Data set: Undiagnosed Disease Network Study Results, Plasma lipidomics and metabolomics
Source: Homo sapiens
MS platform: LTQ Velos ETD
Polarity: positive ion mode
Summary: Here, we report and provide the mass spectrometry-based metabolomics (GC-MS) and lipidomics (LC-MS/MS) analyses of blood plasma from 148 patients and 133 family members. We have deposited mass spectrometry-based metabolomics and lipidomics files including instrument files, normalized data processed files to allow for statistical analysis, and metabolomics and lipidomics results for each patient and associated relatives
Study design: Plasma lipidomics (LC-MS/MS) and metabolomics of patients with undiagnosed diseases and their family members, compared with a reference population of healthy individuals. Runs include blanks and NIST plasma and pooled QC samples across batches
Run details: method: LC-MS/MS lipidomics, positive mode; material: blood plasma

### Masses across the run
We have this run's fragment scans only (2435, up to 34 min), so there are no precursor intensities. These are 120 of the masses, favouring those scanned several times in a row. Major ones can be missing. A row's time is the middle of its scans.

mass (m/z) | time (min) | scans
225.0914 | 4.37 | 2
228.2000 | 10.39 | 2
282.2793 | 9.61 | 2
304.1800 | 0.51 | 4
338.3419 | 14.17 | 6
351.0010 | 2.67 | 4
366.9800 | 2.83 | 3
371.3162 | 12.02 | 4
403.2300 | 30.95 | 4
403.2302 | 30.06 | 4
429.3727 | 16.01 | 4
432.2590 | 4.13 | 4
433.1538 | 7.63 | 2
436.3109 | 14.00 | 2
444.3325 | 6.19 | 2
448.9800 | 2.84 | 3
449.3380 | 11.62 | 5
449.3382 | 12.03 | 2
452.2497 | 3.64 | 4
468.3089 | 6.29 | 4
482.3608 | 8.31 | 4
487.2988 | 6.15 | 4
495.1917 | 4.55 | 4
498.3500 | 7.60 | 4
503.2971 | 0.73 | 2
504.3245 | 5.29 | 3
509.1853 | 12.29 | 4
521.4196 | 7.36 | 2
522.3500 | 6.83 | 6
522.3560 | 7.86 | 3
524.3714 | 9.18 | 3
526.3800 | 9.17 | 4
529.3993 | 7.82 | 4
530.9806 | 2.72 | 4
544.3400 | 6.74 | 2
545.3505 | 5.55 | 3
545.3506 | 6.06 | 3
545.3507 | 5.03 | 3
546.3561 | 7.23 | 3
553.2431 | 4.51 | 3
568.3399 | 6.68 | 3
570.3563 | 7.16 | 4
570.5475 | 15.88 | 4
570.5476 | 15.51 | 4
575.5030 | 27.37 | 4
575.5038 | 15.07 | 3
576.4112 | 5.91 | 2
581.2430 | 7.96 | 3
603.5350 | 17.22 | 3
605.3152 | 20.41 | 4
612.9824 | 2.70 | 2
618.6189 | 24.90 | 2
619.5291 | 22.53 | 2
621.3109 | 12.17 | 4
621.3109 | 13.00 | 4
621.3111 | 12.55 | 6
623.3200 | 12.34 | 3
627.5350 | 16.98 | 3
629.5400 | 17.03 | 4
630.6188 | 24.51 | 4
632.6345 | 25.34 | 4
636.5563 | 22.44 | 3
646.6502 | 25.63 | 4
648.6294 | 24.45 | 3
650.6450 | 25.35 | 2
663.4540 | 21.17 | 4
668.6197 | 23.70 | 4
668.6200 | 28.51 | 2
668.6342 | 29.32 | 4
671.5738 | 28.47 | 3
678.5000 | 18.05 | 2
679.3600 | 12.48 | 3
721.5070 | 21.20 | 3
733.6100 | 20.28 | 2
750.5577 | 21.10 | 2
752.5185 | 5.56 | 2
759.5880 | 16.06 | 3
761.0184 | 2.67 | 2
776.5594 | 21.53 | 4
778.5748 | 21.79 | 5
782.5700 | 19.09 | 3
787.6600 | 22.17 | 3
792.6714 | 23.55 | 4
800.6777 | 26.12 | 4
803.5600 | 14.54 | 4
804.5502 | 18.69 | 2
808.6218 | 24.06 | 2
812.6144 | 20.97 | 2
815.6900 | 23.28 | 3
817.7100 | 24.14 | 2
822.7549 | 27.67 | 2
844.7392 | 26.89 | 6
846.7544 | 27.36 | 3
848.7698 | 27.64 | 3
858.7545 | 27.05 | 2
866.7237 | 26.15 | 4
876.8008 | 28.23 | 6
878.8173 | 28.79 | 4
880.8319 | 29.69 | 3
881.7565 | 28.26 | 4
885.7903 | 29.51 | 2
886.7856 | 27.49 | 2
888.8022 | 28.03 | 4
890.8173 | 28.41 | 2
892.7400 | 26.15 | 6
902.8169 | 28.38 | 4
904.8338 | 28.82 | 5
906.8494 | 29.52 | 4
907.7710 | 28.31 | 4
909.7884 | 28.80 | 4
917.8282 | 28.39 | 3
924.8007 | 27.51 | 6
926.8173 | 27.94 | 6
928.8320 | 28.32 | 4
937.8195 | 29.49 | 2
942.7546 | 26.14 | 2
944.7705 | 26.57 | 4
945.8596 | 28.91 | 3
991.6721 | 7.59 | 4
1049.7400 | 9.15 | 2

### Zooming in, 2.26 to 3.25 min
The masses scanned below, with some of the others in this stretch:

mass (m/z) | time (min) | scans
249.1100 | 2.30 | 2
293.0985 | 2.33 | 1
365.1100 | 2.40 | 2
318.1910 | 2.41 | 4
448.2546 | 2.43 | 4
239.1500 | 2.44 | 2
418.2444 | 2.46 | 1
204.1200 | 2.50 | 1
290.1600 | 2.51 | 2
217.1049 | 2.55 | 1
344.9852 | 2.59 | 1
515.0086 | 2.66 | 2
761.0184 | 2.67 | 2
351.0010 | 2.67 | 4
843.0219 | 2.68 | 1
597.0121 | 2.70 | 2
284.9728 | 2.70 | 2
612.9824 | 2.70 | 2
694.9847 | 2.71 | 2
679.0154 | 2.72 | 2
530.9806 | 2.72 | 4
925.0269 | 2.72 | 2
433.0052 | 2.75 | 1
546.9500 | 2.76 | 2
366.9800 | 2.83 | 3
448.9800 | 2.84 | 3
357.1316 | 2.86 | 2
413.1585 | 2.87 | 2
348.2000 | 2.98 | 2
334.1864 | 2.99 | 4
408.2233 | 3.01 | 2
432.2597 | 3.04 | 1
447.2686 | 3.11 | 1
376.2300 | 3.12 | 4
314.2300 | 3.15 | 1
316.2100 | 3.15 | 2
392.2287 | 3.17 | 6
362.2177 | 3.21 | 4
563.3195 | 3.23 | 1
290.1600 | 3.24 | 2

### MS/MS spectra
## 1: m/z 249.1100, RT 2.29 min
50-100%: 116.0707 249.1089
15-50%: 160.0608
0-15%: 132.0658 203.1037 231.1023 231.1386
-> Low-mass fragments fit 160.0608 C6H10NO4+, 116.0707 C5H10NO2+.

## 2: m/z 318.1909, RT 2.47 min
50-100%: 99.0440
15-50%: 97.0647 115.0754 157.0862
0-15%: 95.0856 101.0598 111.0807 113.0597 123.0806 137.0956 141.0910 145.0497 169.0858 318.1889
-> Likely formula C15H24O6 ([M+NH4]+, ion C15H28NO6+).
Peak formulas, by exact mass: 95.0856 = C7H11+; 97.0647 = C6H9O+; 99.0440 = C5H7O2+; 101.0598 = C5H9O2+; 111.0807 = C7H11O+; 113.0597 = C6H9O2+; 115.0754 = C6H11O2+; 123.0806 = C8H11O+; 137.0956 = C9H13O+; 141.0910 = C8H13O2+; 145.0497 = C6H9O4+; 157.0862 = C8H13O3+; 169.0858 = C9H13O3+; 318.1889 = C15H28NO6+ (precursor)
Ranked candidates for C15H24O6 [M+NH4]+: 11% CC=COC1C(C2COC(C)(C)O2)OC2OC(C)(C)OC21; 89% none of these

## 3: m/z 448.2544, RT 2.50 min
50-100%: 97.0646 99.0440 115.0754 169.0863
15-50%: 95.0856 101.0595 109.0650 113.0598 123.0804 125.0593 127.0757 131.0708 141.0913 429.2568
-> Ion formula probably C21H38NO9+.
Peak formulas, by exact mass: 95.0856 = C7H11+; 97.0646 = C6H9O+; 99.0440 = C5H7O2+; 101.0595 = C5H9O2+; 109.0650 = C7H9O+; 113.0598 = C6H9O2+; 115.0754 = C6H11O2+; 123.0804 = C8H11O+; 125.0593 = C7H9O2+; 127.0757 = C7H11O2+; 131.0708 = C6H11O3+; 141.0913 = C8H13O2+; 169.0863 = C9H13O3+

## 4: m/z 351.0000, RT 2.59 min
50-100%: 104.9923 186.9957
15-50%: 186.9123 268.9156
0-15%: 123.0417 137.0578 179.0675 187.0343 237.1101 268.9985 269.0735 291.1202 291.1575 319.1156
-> Likely salt cluster ion: C8H12O8Na5+. This scan alone may not settle the call.

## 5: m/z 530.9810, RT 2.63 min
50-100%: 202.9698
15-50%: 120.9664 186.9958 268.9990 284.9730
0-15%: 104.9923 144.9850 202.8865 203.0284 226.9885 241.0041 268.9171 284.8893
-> Reads as inorganic or metal-containing ion.

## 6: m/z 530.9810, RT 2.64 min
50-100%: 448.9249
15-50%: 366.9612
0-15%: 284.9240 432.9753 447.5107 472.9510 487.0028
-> Reads as inorganic or metal-containing ion.

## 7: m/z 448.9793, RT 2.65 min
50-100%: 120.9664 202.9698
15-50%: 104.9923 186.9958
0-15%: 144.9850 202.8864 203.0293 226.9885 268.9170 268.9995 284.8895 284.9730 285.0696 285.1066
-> Reads as inorganic or metal-containing ion.

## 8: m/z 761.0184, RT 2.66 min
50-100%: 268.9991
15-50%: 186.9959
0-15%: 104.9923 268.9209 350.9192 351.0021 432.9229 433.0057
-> Likely salt cluster ion: C18H27O18Na10+.

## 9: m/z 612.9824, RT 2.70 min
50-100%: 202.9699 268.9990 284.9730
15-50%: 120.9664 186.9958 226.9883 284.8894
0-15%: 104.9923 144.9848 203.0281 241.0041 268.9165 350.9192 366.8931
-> Reads as inorganic or metal-containing ion.

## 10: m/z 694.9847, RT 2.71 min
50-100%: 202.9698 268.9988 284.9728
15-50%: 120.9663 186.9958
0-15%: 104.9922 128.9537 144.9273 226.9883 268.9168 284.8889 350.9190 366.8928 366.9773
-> Reads as inorganic or metal-containing ion.

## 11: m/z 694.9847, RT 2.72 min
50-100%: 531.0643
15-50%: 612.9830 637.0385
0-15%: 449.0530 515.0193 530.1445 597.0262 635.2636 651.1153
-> Reads as inorganic or metal-containing ion. This scan alone may not settle the call.

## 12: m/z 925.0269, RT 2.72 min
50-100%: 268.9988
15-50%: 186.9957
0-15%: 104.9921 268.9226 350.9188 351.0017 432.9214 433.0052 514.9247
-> Likely salt cluster ion: C22H33O22Na12+.

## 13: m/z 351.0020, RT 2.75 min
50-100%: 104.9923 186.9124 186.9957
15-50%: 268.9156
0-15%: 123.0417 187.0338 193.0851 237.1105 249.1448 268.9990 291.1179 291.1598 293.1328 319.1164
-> Likely salt cluster ion: C8H12O8Na5+. This scan alone may not settle the call.

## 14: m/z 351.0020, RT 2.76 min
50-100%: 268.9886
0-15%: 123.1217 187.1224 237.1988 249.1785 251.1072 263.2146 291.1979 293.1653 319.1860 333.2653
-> Likely salt cluster ion: C8H12O8Na5+. This scan alone may not settle the call.

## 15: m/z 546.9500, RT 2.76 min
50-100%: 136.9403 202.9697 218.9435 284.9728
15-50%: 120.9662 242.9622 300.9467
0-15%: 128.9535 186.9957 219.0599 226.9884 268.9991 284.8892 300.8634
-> Reads as inorganic or metal-containing ion.

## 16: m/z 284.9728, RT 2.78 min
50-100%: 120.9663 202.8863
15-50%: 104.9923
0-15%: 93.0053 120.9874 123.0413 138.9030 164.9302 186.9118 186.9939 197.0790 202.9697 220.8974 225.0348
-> Reads as inorganic or metal-containing ion.

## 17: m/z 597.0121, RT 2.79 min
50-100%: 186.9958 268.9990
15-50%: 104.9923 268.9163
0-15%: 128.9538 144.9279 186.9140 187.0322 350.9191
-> Likely salt cluster ion: C14H21O14Na8+.

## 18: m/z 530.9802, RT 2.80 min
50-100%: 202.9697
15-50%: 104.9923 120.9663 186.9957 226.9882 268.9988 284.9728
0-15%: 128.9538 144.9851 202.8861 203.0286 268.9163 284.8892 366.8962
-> Reads as inorganic or metal-containing ion.

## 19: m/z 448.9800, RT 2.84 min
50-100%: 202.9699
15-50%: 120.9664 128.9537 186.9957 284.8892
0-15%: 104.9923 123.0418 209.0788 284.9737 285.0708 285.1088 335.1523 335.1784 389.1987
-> Reads as inorganic or metal-containing ion.

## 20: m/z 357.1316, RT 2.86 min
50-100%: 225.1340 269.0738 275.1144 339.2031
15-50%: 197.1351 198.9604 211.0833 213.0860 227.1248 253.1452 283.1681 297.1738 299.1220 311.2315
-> Ion formula probably C12H25N2O8S+. This scan alone may not settle the call.

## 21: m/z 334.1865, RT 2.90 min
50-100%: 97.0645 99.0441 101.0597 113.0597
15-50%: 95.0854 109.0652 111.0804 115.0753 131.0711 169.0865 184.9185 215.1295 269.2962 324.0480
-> Likely formula C15H24O7 ([M+NH4]+, ion C15H28NO7+). This scan alone may not settle the call.
Peak formulas, by exact mass: 95.0854 = C7H11+; 97.0645 = C6H9O+; 99.0441 = C5H7O2+; 101.0597 = C5H9O2+; 109.0652 = C7H9O+; 111.0804 = C7H11O+; 113.0597 = C6H9O2+; 115.0753 = C6H11O2+; 131.0711 = C6H11O3+; 169.0865 = C9H13O3+

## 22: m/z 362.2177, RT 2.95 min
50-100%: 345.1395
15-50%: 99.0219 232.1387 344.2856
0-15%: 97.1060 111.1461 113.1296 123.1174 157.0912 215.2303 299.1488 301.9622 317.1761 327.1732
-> Ion formula C17H32NO7+; adduct and structure open. This scan alone may not settle the call. Some main peaks are unassigned, so the spectrum may be mixed.

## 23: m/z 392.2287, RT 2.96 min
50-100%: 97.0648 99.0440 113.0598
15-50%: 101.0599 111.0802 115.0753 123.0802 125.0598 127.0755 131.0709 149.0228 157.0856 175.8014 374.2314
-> Ion formula probably C18H34NO8+.
Peak formulas, by exact mass: 97.0648 = C6H9O+; 99.0440 = C5H7O2+; 101.0599 = C5H9O2+; 111.0802 = C7H11O+; 113.0598 = C6H9O2+; 115.0753 = C6H11O2+; 123.0802 = C8H11O+; 125.0598 = C7H9O2+; 127.0755 = C7H11O2+; 131.0709 = C6H11O3+; 149.0228 = C8H5O3+; 157.0856 = C8H13O3+

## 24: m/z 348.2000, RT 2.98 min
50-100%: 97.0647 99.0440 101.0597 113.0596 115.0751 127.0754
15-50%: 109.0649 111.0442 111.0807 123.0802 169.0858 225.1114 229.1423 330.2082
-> Likely formula C16H26O7 ([M+NH4]+, ion C16H30NO7+).
Peak formulas, by exact mass: 97.0647 = C6H9O+; 99.0440 = C5H7O2+; 101.0597 = C5H9O2+; 109.0649 = C7H9O+; 111.0442 = C6H7O2+; 111.0807 = C7H11O+; 113.0596 = C6H9O2+; 115.0751 = C6H11O2+; 123.0802 = C8H11O+; 127.0754 = C7H11O2+; 169.0858 = C9H13O3+

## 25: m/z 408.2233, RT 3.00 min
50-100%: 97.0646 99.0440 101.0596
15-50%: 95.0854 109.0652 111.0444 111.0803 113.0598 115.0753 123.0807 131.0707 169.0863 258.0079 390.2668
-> Ranked ion formulas (unconfirmed): C18H34NO9+, score 0.67. The first would be C18H30O9 as [M+NH4]+. Under C18H34NO9+: fragments: 169.0863 C9H13O3+, 131.0707 C6H11O3+, 123.0807 C8H11O+, 115.0753 C6H11O2+, 113.0598 C6H9O2+, 111.0803 C7H11O+, 111.0444 C6H7O2+, 109.0652 C7H9O+, 101.0596 C5H9O2+, 99.0440 C5H7O2+, 97.0646 C6H9O+, 95.0854 C7H11+.

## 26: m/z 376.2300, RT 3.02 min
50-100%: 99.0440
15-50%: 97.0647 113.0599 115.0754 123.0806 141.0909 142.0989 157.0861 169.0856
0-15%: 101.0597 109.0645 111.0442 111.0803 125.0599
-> Ranked ion formulas (unconfirmed): C16H35NNaO7+, score 0.82. The first would be C16H35NO7 as [M+Na]+. Under C16H35NNaO7+: fragment formulas: 169.0856 C9H13O3+, 157.0861 C8H13O3+, 141.0909 C8H13O2+, 125.0599 C7H9O2+, 123.0806 C8H11O+, 115.0754 C6H11O2+, 113.0599 C6H9O2+, 111.0803 C7H11O+, 111.0442 C6H7O2+, 109.0645 C7H9O+, 101.0597 C5H9O2+, 99.0440 C5H7O2+, 97.0647 C6H9O+.

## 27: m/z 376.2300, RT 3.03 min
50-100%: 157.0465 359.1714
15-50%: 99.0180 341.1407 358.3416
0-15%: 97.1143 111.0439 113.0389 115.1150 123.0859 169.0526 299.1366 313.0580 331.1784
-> Low-mass fragments fit 113.0389 C9H5+, 111.0439 C6H7O2+.

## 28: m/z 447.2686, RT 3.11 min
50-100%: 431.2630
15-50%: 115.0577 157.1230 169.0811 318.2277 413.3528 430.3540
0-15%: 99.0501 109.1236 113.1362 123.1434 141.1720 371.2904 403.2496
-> Precursor loses C5H7NO3 to 318.2277. Low-mass fragments fit 157.1230 C9H17O2+.

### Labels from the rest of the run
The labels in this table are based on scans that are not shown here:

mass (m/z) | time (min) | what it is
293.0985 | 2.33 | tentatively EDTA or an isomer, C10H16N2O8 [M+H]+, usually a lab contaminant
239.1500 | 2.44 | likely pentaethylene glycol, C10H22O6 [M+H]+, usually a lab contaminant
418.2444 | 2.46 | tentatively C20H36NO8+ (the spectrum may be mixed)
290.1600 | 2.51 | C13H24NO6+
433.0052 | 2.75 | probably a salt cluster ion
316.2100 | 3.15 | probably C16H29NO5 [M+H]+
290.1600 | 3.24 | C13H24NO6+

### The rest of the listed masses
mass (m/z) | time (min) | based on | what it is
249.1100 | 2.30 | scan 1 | not assigned
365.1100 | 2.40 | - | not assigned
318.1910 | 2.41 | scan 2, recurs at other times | probably C15H24O6 [M+NH4]+ (perhaps background, or a peak's tail)
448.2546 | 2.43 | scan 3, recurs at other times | tentatively C21H38NO9+ (perhaps background, or a peak's tail)
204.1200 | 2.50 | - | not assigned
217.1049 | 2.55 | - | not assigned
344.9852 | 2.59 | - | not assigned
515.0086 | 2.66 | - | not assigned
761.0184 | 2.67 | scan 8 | probably a salt cluster ion
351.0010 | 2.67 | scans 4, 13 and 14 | probably a salt cluster ion
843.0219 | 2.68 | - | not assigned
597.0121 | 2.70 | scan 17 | probably a salt cluster ion
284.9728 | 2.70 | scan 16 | probably an inorganic or metal-containing ion
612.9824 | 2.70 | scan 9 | probably an inorganic or metal-containing ion
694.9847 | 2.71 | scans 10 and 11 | probably an inorganic or metal-containing ion
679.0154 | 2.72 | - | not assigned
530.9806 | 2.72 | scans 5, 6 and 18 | probably an inorganic or metal-containing ion
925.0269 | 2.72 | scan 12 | probably a salt cluster ion
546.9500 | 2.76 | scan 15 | probably an inorganic or metal-containing ion
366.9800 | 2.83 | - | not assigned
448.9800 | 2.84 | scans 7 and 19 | probably an inorganic or metal-containing ion
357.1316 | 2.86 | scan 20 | tentatively C12H25N2O8S+
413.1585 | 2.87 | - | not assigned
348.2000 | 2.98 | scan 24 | probably C16H26O7 [M+NH4]+
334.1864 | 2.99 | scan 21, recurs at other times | probably C15H24O7 [M+NH4]+ (perhaps background, or a peak's tail)
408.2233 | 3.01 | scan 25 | not assigned
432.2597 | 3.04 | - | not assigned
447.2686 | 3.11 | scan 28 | not assigned
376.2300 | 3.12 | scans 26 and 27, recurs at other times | not assigned (perhaps background, or a peak's tail)
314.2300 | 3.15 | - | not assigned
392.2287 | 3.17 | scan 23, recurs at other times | tentatively C18H34NO8+ (perhaps background, or a peak's tail)
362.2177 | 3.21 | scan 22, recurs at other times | probably C17H32NO7+ (the spectrum may be mixed) (perhaps background, or a peak's tail)
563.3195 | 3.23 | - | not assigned